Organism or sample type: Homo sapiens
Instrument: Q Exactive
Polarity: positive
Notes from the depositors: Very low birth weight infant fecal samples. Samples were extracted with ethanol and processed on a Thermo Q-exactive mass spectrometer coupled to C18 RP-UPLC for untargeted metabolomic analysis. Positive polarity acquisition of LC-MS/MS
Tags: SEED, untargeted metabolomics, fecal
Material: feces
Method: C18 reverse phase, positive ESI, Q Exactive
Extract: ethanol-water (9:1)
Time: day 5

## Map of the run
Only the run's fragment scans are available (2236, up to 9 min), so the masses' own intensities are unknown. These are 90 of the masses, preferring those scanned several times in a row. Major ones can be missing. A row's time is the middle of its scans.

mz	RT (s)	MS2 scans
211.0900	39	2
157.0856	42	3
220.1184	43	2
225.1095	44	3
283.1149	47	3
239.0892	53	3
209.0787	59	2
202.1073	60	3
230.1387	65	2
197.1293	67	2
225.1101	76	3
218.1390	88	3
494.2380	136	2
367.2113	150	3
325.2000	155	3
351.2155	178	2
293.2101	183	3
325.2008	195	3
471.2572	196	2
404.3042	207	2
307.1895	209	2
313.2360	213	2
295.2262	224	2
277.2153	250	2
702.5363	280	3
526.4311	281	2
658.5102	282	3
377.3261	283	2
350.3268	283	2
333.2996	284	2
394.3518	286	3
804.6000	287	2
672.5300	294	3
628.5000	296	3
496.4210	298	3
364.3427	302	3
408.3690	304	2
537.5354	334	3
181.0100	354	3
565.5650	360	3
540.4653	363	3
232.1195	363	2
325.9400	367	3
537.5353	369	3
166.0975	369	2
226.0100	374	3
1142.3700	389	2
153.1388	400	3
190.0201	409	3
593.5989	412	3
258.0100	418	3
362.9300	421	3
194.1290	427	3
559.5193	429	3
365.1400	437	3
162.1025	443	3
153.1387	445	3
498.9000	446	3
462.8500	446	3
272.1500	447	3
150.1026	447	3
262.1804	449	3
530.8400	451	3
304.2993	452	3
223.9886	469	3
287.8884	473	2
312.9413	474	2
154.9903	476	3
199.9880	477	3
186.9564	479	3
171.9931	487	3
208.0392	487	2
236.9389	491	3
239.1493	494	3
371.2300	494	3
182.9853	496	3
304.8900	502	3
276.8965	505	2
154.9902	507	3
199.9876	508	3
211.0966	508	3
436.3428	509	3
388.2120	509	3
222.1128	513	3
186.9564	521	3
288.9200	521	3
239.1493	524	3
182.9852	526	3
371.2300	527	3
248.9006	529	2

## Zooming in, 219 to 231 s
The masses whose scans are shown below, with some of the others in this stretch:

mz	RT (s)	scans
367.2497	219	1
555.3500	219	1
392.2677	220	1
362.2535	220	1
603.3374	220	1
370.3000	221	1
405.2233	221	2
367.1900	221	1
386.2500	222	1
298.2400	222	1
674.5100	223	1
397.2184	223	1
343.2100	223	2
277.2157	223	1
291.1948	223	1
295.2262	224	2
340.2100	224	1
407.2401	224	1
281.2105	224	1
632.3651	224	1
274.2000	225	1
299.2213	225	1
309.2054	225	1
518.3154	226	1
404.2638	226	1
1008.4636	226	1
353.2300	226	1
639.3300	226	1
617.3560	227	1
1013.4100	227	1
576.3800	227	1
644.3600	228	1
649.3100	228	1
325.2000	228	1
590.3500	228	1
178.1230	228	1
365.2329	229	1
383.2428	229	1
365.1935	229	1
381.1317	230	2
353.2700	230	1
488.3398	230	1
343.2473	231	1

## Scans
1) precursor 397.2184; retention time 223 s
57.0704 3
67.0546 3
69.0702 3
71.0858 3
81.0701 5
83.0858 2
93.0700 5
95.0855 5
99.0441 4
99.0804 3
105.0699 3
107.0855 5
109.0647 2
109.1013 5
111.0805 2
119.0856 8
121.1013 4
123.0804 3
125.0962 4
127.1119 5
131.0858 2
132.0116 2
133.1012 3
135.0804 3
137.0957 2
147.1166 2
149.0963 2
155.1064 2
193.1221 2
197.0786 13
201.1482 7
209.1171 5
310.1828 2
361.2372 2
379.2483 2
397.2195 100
Ion formula probably C19H34NaO7+.
Peak assignments:
- 57.0704: C4H9+
- 67.0546: C5H7+
- 69.0702: C5H9+
- 71.0858: C5H11+
- 81.0701: C6H9+
- 83.0858: C6H11+
- 93.0700: C7H9+
- 95.0855: C7H11+
- 99.0441: C5H7O2+
- 99.0804: C6H11O+
- 105.0699: C8H9+
- 107.0855: C8H11+
- 109.0647: C7H9O+
- 109.1013: C8H13+
- 111.0805: C7H11O+
- 119.0856: C9H11+
- 121.1013: C9H13+
- 123.0804: C8H11O+
- 125.0962: C8H13O+
- 127.1119: C8H15O+
- 131.0858: C10H11+
- 133.1012: C10H13+
- 135.0804: C9H11O+
- 137.0957: C9H13O+
- 147.1166: C11H15+
- 149.0963: C10H13O+
- 155.1064: C9H15O2+
- 193.1221: C12H17O2+
- 197.0786: C8H14NaO4+
- 201.1482: C11H21O3+
- 209.1171: C12H17O3+
- 397.2195: C19H34NaO7+ (precursor)

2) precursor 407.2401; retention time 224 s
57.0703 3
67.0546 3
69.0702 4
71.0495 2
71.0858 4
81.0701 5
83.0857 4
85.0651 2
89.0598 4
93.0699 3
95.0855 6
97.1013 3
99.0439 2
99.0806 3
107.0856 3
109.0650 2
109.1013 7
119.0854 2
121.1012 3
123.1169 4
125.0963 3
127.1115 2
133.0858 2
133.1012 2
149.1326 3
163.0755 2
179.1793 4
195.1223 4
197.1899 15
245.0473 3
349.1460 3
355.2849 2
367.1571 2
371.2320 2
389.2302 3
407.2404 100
Ion formula probably C21H36NaO6+.
Peak assignments:
- 57.0703: C4H9+
- 67.0546: C5H7+
- 69.0702: C5H9+
- 71.0495: C4H7O+
- 71.0858: C5H11+
- 81.0701: C6H9+
- 83.0857: C6H11+
- 85.0651: C5H9O+
- 93.0699: C7H9+
- 95.0855: C7H11+
- 97.1013: C7H13+
- 99.0439: C5H7O2+
- 99.0806: C6H11O+
- 107.0856: C8H11+
- 109.0650: C7H9O+
- 109.1013: C8H13+
- 119.0854: C9H11+
- 121.1012: C9H13+
- 123.1169: C9H15+
- 125.0963: C8H13O+
- 127.1115: C8H15O+
- 133.1012: C10H13+
- 149.1326: C11H17+
- 163.0755: C10H11O2+
- 179.1793: C13H23+
- 195.1223: C8H19O5+
- 197.1899: C13H25O+
- 389.2302: C21H34NaO5+ (loss of H2O)
- 407.2404: C21H36NaO6+ (precursor)

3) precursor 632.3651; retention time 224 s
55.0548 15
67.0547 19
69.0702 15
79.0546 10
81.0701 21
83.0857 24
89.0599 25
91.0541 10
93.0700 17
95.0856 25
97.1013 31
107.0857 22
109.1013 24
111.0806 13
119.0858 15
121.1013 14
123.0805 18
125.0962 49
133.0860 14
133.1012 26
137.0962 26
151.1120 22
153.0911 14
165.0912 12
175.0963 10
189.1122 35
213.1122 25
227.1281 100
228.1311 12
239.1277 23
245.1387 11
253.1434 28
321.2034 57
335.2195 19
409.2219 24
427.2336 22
Fragments with one fitting formula: 133.1012 C10H13+, 121.1013 C9H13+, 119.0858 C9H11+, 109.1013 C8H13+, 107.0857 C8H11+, 97.1013 C7H13+, 95.0856 C7H11+, 93.0700 C7H9+, 91.0541 C7H7+, 89.0599 C4H9O2+, 83.0857 C6H11+, 81.0701 C6H9+, 79.0546 C6H7+, 69.0702 C5H9+, 67.0547 C5H7+, 55.0548 C4H7+. Formula: undetermined. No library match.

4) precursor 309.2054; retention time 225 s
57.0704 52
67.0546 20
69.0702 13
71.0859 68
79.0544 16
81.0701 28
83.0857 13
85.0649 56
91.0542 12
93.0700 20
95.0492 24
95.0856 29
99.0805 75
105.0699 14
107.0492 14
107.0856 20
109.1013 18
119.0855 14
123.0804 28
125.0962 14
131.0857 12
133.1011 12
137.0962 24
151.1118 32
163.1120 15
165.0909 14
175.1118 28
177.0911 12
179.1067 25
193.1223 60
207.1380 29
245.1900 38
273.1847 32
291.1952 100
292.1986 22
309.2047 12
A weak lead: FA 18:4;O2, C18H28O4, [M+H]+.
Peak assignments:
- 57.0704: C4H9+
- 67.0546: C5H7+
- 69.0702: C5H9+
- 71.0859: C5H11+
- 79.0544: C6H7+
- 81.0701: C6H9+
- 83.0857: C6H11+
- 85.0649: C5H9O+
- 91.0542: C7H7+
- 93.0700: C7H9+
- 95.0492: C6H7O+
- 95.0856: C7H11+
- 99.0805: C6H11O+
- 105.0699: C8H9+
- 107.0492: C7H7O+
- 107.0856: C8H11+
- 109.1013: C8H13+
- 119.0855: C9H11+
- 123.0804: C8H11O+
- 125.0962: C8H13O+
- 131.0857: C10H11+
- 133.1011: C10H13+
- 137.0962: C9H13O+
- 151.1118: C10H15O+
- 163.1120: C11H15O+
- 165.0909: C10H13O2+
- 175.1118: C12H15O+
- 177.0911: C11H13O2+
- 179.1067: C11H15O2+
- 193.1223: C12H17O2+
- 207.1380: C13H19O2+
- 245.1900: C17H25O+ (loss of CH2O2 + H2O)
- 273.1847: C18H25O2+ (loss of 2 H2O)
- 291.1952: C18H27O3+ (loss of H2O)
- 309.2047: C18H29O4+ (precursor)

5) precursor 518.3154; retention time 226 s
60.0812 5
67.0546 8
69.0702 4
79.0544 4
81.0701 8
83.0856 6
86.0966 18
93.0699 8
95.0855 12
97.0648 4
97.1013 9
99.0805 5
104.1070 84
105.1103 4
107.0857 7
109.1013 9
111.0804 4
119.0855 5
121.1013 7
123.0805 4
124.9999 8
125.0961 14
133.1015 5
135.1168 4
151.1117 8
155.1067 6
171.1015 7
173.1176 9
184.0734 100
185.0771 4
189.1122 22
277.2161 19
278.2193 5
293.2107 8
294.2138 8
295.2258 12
Fragments with one fitting formula: 121.1013 C9H13+, 109.1013 C8H13+, 107.0857 C8H11+, 104.1070 C5H14NO+, 97.1013 C7H13+, 95.0855 C7H11+, 93.0699 C7H9+, 86.0966 C5H12N+, 83.0856 C6H11+, 81.0701 C6H9+, 67.0546 C5H7+, 60.0812 C3H10N+. Formula: undetermined. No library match.

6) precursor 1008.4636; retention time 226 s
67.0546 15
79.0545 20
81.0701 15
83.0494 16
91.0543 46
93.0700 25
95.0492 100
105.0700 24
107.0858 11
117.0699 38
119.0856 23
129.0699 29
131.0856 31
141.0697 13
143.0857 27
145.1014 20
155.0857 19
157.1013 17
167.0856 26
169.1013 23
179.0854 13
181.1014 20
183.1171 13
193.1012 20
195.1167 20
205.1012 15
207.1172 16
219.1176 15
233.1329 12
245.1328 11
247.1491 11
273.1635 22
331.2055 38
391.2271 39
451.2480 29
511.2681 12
Fragments with one fitting formula: 169.1013 C13H13+, 157.1013 C12H13+, 155.0857 C12H11+, 145.1014 C11H13+, 143.0857 C11H11+, 141.0697 C11H9+, 131.0856 C10H11+, 129.0699 C10H9+, 119.0856 C9H11+, 117.0699 C9H9+, 107.0858 C8H11+, 105.0700 C8H9+, 93.0700 C7H9+, 91.0543 C7H7+, 81.0701 C6H9+, 79.0545 C6H7+, 67.0546 C5H7+. Formula: undetermined. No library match.

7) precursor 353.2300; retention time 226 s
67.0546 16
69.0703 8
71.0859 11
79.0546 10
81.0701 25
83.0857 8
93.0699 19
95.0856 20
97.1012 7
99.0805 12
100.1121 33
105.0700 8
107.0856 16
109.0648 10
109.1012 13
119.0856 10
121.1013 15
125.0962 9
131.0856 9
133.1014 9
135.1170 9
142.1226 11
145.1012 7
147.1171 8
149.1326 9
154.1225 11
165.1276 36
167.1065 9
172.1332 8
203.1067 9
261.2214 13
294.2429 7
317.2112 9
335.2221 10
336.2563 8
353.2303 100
Ion formula probably C20H33O5+.
Peak assignments:
- 67.0546: C5H7+
- 69.0703: C5H9+
- 71.0859: C5H11+
- 79.0546: C6H7+
- 81.0701: C6H9+
- 83.0857: C6H11+
- 93.0699: C7H9+
- 95.0856: C7H11+
- 97.1012: C7H13+
- 99.0805: C6H11O+
- 105.0700: C8H9+
- 107.0856: C8H11+
- 109.0648: C7H9O+
- 109.1012: C8H13+
- 119.0856: C9H11+
- 121.1013: C9H13+
- 125.0962: C8H13O+
- 131.0856: C10H11+
- 133.1014: C10H13+
- 135.1170: C10H15+
- 145.1012: C11H13+
- 147.1171: C11H15+
- 149.1326: C11H17+
- 165.1276: C11H17O+
- 167.1065: C10H15O2+
- 261.2214: C18H29O+ (loss of C2H4O4)
- 317.2112: C20H29O3+ (loss of 2 H2O)
- 335.2221: C20H31O4+ (loss of H2O)
- 353.2303: C20H33O5+ (precursor)

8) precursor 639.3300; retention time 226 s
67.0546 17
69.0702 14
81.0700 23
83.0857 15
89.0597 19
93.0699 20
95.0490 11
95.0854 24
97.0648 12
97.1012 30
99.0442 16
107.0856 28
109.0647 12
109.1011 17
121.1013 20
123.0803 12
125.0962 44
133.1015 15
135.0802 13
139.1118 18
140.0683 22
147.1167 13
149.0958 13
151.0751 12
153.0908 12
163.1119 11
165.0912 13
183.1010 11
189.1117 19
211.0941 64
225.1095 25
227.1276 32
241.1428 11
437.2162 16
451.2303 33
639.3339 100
Ion formula probably C31H52NaO12+.
Peak assignments:
- 67.0546: C5H7+
- 69.0702: C5H9+
- 81.0700: C6H9+
- 83.0857: C6H11+
- 89.0597: C4H9O2+
- 93.0699: C7H9+
- 95.0490: C6H7O+
- 95.0854: C7H11+
- 97.0648: C6H9O+
- 97.1012: C7H13+
- 99.0442: C5H7O2+
- 107.0856: C8H11+
- 109.0647: C7H9O+
- 109.1011: C8H13+
- 121.1013: C9H13+
- 123.0803: C8H11O+
- 125.0962: C8H13O+
- 133.1015: C10H13+
- 135.0802: C9H11O+
- 139.1118: C9H15O+
- 147.1167: C11H15+
- 149.0958: C10H13O+
- 151.0751: C9H11O2+
- 153.0908: C9H13O2+
- 163.1119: C11H15O+
- 165.0912: C10H13O2+
- 183.1010: C10H15O3+
- 189.1117: C9H17O4+
- 211.0941: C9H16NaO4+
- 225.1095: C10H18NaO4+
- 227.1276: C12H19O4+
- 639.3339: C31H52NaO12+ (precursor)

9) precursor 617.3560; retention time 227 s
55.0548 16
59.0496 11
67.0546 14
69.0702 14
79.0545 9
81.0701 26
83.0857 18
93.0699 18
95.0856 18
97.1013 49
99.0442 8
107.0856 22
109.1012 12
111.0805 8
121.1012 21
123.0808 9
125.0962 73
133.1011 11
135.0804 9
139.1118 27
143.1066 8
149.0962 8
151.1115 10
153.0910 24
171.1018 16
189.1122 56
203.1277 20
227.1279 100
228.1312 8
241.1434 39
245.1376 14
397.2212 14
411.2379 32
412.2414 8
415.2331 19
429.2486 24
Ion formula probably C31H53O12+.
Peak assignments:
- 55.0548: C4H7+
- 59.0496: C3H7O+
- 67.0546: C5H7+
- 69.0702: C5H9+
- 79.0545: C6H7+
- 81.0701: C6H9+
- 83.0857: C6H11+
- 93.0699: C7H9+
- 95.0856: C7H11+
- 97.1013: C7H13+
- 99.0442: C5H7O2+
- 107.0856: C8H11+
- 109.1012: C8H13+
- 111.0805: C7H11O+
- 121.1012: C9H13+
- 123.0808: C8H11O+
- 125.0962: C8H13O+
- 133.1011: C10H13+
- 135.0804: C9H11O+
- 139.1118: C9H15O+
- 143.1066: C8H15O2+
- 149.0962: C10H13O+
- 151.1115: C10H15O+
- 153.0910: C9H13O2+
- 171.1018: C9H15O3+
- 189.1122: C9H17O4+
- 203.1277: C10H19O4+
- 227.1279: C12H19O4+
- 241.1434: C13H21O4+
- 245.1376: C12H21O5+
- 397.2212: C21H33O7+
- 411.2379: C22H35O7+
- 415.2331: C21H35O8+
- 429.2486: C22H37O8+

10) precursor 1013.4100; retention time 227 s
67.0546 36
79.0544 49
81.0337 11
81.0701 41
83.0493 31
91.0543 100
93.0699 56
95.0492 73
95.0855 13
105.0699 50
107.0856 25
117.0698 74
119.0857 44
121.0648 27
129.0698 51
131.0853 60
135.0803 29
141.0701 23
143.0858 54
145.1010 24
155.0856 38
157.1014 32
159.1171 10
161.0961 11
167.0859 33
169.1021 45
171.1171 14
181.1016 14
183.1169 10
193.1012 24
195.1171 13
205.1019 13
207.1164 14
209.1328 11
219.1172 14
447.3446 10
Fragments with one fitting formula: 171.1171 C13H15+, 169.1021 C13H13+, 159.1171 C12H15+, 157.1014 C12H13+, 155.0856 C12H11+, 145.1010 C11H13+, 143.0858 C11H11+, 141.0701 C11H9+, 131.0853 C10H11+, 129.0698 C10H9+, 119.0857 C9H11+, 117.0698 C9H9+, 107.0856 C8H11+, 105.0699 C8H9+, 95.0855 C7H11+, 93.0699 C7H9+, 91.0543 C7H7+, 81.0701 C6H9+, 79.0544 C6H7+, 67.0546 C5H7+. Formula: undetermined. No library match.

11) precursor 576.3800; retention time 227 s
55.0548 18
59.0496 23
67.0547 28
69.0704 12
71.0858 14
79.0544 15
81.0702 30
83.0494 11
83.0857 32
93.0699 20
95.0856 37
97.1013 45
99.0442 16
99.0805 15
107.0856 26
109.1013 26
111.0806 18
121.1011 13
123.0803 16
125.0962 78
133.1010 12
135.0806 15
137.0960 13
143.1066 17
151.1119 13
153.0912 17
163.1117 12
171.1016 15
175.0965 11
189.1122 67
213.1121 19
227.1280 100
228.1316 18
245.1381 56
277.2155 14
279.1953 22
Fragments with one fitting formula: 133.1010 C10H13+, 121.1011 C9H13+, 109.1013 C8H13+, 107.0856 C8H11+, 97.1013 C7H13+, 95.0856 C7H11+, 93.0699 C7H9+, 83.0857 C6H11+, 81.0702 C6H9+, 79.0544 C6H7+, 71.0858 C5H11+, 69.0704 C5H9+, 67.0547 C5H7+, 59.0496 C3H7O+, 55.0548 C4H7+. Formula: undetermined. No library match.

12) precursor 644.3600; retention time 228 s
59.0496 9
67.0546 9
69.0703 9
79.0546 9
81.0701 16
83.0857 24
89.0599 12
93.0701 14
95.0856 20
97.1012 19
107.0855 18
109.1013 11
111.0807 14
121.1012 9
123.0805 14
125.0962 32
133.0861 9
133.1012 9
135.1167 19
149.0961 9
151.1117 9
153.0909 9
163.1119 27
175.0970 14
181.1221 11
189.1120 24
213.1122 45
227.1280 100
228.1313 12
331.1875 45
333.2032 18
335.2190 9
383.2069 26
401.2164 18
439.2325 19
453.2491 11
Fragments with one fitting formula: 135.1167 C10H15+, 133.1012 C10H13+, 121.1012 C9H13+, 109.1013 C8H13+, 107.0855 C8H11+, 97.1012 C7H13+, 95.0856 C7H11+, 93.0701 C7H9+, 89.0599 C4H9O2+, 83.0857 C6H11+, 81.0701 C6H9+, 79.0546 C6H7+, 69.0703 C5H9+, 67.0546 C5H7+, 59.0496 C3H7O+. Formula: undetermined. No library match.

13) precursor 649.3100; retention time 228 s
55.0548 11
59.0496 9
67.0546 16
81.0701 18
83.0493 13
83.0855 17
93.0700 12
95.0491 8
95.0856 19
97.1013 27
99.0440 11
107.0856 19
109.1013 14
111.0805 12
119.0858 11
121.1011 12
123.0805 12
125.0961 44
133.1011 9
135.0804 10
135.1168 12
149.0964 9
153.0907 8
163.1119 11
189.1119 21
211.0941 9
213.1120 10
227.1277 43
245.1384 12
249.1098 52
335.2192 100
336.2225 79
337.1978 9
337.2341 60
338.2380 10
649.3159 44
Fragments with one fitting formula: 135.1168 C10H15+, 133.1011 C10H13+, 121.1011 C9H13+, 119.0858 C9H11+, 109.1013 C8H13+, 107.0856 C8H11+, 97.1013 C7H13+, 95.0856 C7H11+, 93.0700 C7H9+, 83.0855 C6H11+, 81.0701 C6H9+, 67.0546 C5H7+, 59.0496 C3H7O+, 55.0548 C4H7+. Tentative formulas, best first: C29H50N2O12P+, score 0.08. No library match.

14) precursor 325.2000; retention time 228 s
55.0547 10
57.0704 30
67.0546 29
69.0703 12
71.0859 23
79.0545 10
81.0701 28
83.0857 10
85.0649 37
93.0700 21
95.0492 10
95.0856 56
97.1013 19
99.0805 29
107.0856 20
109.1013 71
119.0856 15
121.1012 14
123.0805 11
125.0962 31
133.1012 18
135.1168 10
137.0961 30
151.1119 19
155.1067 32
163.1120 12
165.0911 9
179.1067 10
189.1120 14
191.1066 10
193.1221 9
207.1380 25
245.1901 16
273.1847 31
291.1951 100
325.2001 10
Ion formula probably C18H29O5+.
Peak assignments:
- 55.0547: C4H7+
- 57.0704: C4H9+
- 67.0546: C5H7+
- 69.0703: C5H9+
- 71.0859: C5H11+
- 79.0545: C6H7+
- 81.0701: C6H9+
- 83.0857: C6H11+
- 85.0649: C5H9O+
- 93.0700: C7H9+
- 95.0492: C6H7O+
- 95.0856: C7H11+
- 97.1013: C7H13+
- 99.0805: C6H11O+
- 107.0856: C8H11+
- 109.1013: C8H13+
- 119.0856: C9H11+
- 121.1012: C9H13+
- 123.0805: C8H11O+
- 125.0962: C8H13O+
- 133.1012: C10H13+
- 135.1168: C10H15+
- 137.0961: C9H13O+
- 151.1119: C10H15O+
- 155.1067: C9H15O2+
- 163.1120: C11H15O+
- 165.0911: C10H13O2+
- 179.1067: C11H15O2+
- 189.1120: C9H17O4+
- 191.1066: C12H15O2+
- 193.1221: C12H17O2+
- 207.1380: C13H19O2+
- 245.1901: C17H25O+ (loss of CH4O4)
- 325.2001: C18H29O5+ (precursor)

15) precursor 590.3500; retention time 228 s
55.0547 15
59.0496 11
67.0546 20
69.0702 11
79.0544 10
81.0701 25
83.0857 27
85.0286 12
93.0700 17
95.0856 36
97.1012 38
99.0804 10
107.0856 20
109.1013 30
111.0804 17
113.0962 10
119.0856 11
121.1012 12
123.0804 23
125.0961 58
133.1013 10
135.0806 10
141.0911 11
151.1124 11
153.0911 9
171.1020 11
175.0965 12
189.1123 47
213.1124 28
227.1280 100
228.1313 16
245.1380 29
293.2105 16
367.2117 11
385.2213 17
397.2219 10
Fragments with one fitting formula: 151.1124 C10H15O+, 133.1013 C10H13+, 121.1012 C9H13+, 119.0856 C9H11+, 109.1013 C8H13+, 107.0856 C8H11+, 97.1012 C7H13+, 95.0856 C7H11+, 93.0700 C7H9+, 85.0286 C4H5O2+, 83.0857 C6H11+, 81.0701 C6H9+, 79.0544 C6H7+, 69.0702 C5H9+, 67.0546 C5H7+, 59.0496 C3H7O+, 55.0547 C4H7+. Tentative formulas, best first: C36H48NO6+, score 0.08. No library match.

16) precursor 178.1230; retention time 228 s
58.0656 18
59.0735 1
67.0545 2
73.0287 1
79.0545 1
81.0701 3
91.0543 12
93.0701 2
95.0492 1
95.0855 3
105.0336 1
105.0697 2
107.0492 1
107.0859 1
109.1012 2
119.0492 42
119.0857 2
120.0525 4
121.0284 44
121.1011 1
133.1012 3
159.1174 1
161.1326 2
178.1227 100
Ion formula C11H16NO+; adduct and structure open.
Peak assignments:
- 58.0656: C3H8N+
- 67.0545: C5H7+
- 81.0701: C6H9+ (loss of C5H7NO)
- 91.0543: C7H7+ (loss of C4H9NO)
- 93.0701: C7H9+ (loss of C4H7NO)
- 95.0855: C7H11+ (loss of C4H5NO)
- 119.0492: C8H7O+ (loss of C3H9N)
- 119.0857: C9H11+ (loss of C2H5NO)
- 133.1012: C10H13+ (loss of CH3NO)
- 178.1227: C11H16NO+ (precursor)
Structure candidates for C11H16NO [M]+, most likely first:
- trimethyl(phenacyl)azanium, C[N+](C)(C)CC(=O)c1ccccc1, p=0.38
- (2-formylphenyl)methyl-trimethylazanium, C[N+](C)(C)Cc1ccccc1C=O, p=0.06
- (3-formylphenyl)methyl-trimethylazanium, C[N+](C)(C)Cc1cccc(C=O)c1, p=0.05
- not listed, p=0.51

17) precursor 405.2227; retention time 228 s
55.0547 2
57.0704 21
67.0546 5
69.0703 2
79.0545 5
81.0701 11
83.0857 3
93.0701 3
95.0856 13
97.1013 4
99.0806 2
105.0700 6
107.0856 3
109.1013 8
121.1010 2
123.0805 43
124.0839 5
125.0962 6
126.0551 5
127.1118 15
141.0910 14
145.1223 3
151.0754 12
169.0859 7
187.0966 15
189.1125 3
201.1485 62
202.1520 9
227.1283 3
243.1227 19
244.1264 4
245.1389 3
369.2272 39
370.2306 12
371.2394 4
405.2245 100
Ion formula probably C21H34NaO6+. Another ion of the same compound would help confirm this.
Peak assignments:
- 57.0704: C4H9+
- 67.0546: C5H7+
- 79.0545: C6H7+
- 81.0701: C6H9+
- 83.0857: C6H11+
- 93.0701: C7H9+
- 95.0856: C7H11+
- 97.1013: C7H13+
- 105.0700: C8H9+
- 107.0856: C8H11+
- 109.1013: C8H13+
- 123.0805: C8H11O+
- 125.0962: C8H13O+
- 127.1118: C8H15O+
- 141.0910: C8H13O2+
- 145.1223: C8H17O2+
- 151.0754: C9H11O2+
- 169.0859: C9H13O3+
- 187.0966: C9H15O4+
- 189.1125: C9H17O4+
- 201.1485: C11H21O3+
- 227.1283: C12H19O4+
- 243.1227: C12H19O5+
- 245.1389: C12H21O5+
- 405.2245: C21H34NaO6+ (precursor)

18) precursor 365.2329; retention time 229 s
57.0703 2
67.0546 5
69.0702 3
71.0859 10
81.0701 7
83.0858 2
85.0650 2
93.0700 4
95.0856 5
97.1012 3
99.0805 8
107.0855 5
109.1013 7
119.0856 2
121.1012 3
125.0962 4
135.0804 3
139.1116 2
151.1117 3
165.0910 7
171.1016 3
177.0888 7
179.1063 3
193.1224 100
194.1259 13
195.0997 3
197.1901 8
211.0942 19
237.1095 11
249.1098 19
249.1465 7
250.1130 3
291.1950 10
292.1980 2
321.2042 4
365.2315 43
Ion formula probably C21H33O5+. This scan alone may not settle the call.
Peak assignments:
- 67.0546: C5H7+
- 71.0859: C5H11+
- 81.0701: C6H9+
- 95.0856: C7H11+
- 99.0805: C6H11O+
- 107.0855: C8H11+
- 109.1013: C8H13+
- 125.0962: C8H13O+
- 165.0910: C10H13O2+
- 193.1224: C12H17O2+
- 197.1901: C13H25O+
- 291.1950: C18H27O3+ (loss of C3H6O2)
- 365.2315: C21H33O5+ (precursor)

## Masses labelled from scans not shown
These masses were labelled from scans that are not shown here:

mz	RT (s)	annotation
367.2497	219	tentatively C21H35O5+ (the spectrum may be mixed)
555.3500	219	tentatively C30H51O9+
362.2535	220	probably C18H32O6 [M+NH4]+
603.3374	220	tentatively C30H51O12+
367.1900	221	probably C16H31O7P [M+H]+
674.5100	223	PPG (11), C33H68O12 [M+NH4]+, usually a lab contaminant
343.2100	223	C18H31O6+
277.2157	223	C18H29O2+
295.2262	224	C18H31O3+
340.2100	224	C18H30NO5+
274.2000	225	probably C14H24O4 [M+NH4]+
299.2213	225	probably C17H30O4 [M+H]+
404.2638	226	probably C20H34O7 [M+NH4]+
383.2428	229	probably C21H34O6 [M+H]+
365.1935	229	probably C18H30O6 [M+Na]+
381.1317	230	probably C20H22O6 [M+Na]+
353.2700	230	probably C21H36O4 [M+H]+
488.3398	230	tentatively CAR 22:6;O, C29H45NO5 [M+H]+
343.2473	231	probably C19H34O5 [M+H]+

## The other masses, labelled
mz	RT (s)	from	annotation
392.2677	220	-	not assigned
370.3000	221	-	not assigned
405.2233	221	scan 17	tentatively C21H34NaO6+
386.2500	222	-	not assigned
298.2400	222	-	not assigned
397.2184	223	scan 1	tentatively C19H34NaO7+
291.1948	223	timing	probably [M+H-H2O]+ of the molecule that gives 309.2054 (tentatively FA 18:4;O2)
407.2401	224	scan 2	tentatively C21H36NaO6+
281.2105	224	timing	probably [M+H-H2O]+ of the molecule that gives 299.2213 (C17H30O4)
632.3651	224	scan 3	not assigned
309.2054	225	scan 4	tentatively FA 18:4;O2, C18H28O4 [M+H]+
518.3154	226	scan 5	not assigned
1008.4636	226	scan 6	not assigned
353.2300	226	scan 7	tentatively C20H33O5+
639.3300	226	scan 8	tentatively C31H52NaO12+
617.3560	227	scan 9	tentatively C31H53O12+
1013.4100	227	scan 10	not assigned
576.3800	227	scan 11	not assigned
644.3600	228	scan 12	not assigned
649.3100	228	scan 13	not assigned
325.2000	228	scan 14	tentatively C18H29O5+
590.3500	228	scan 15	not assigned
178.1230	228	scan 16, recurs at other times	C11H16NO+ (perhaps background, or a peak's tail)
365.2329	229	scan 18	tentatively C21H33O5+

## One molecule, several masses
- At 225 s, 2 masses probably come from one molecule, C17H30O4: 299.2213 [M+H]+ and 281.2105 [M+H-H2O]+.
- At 225 s, 2 masses probably come from one molecule, tentatively FA 18:4;O2 (C18H28O4): 309.2054 [M+H]+ and 291.1948 [M+H-H2O]+.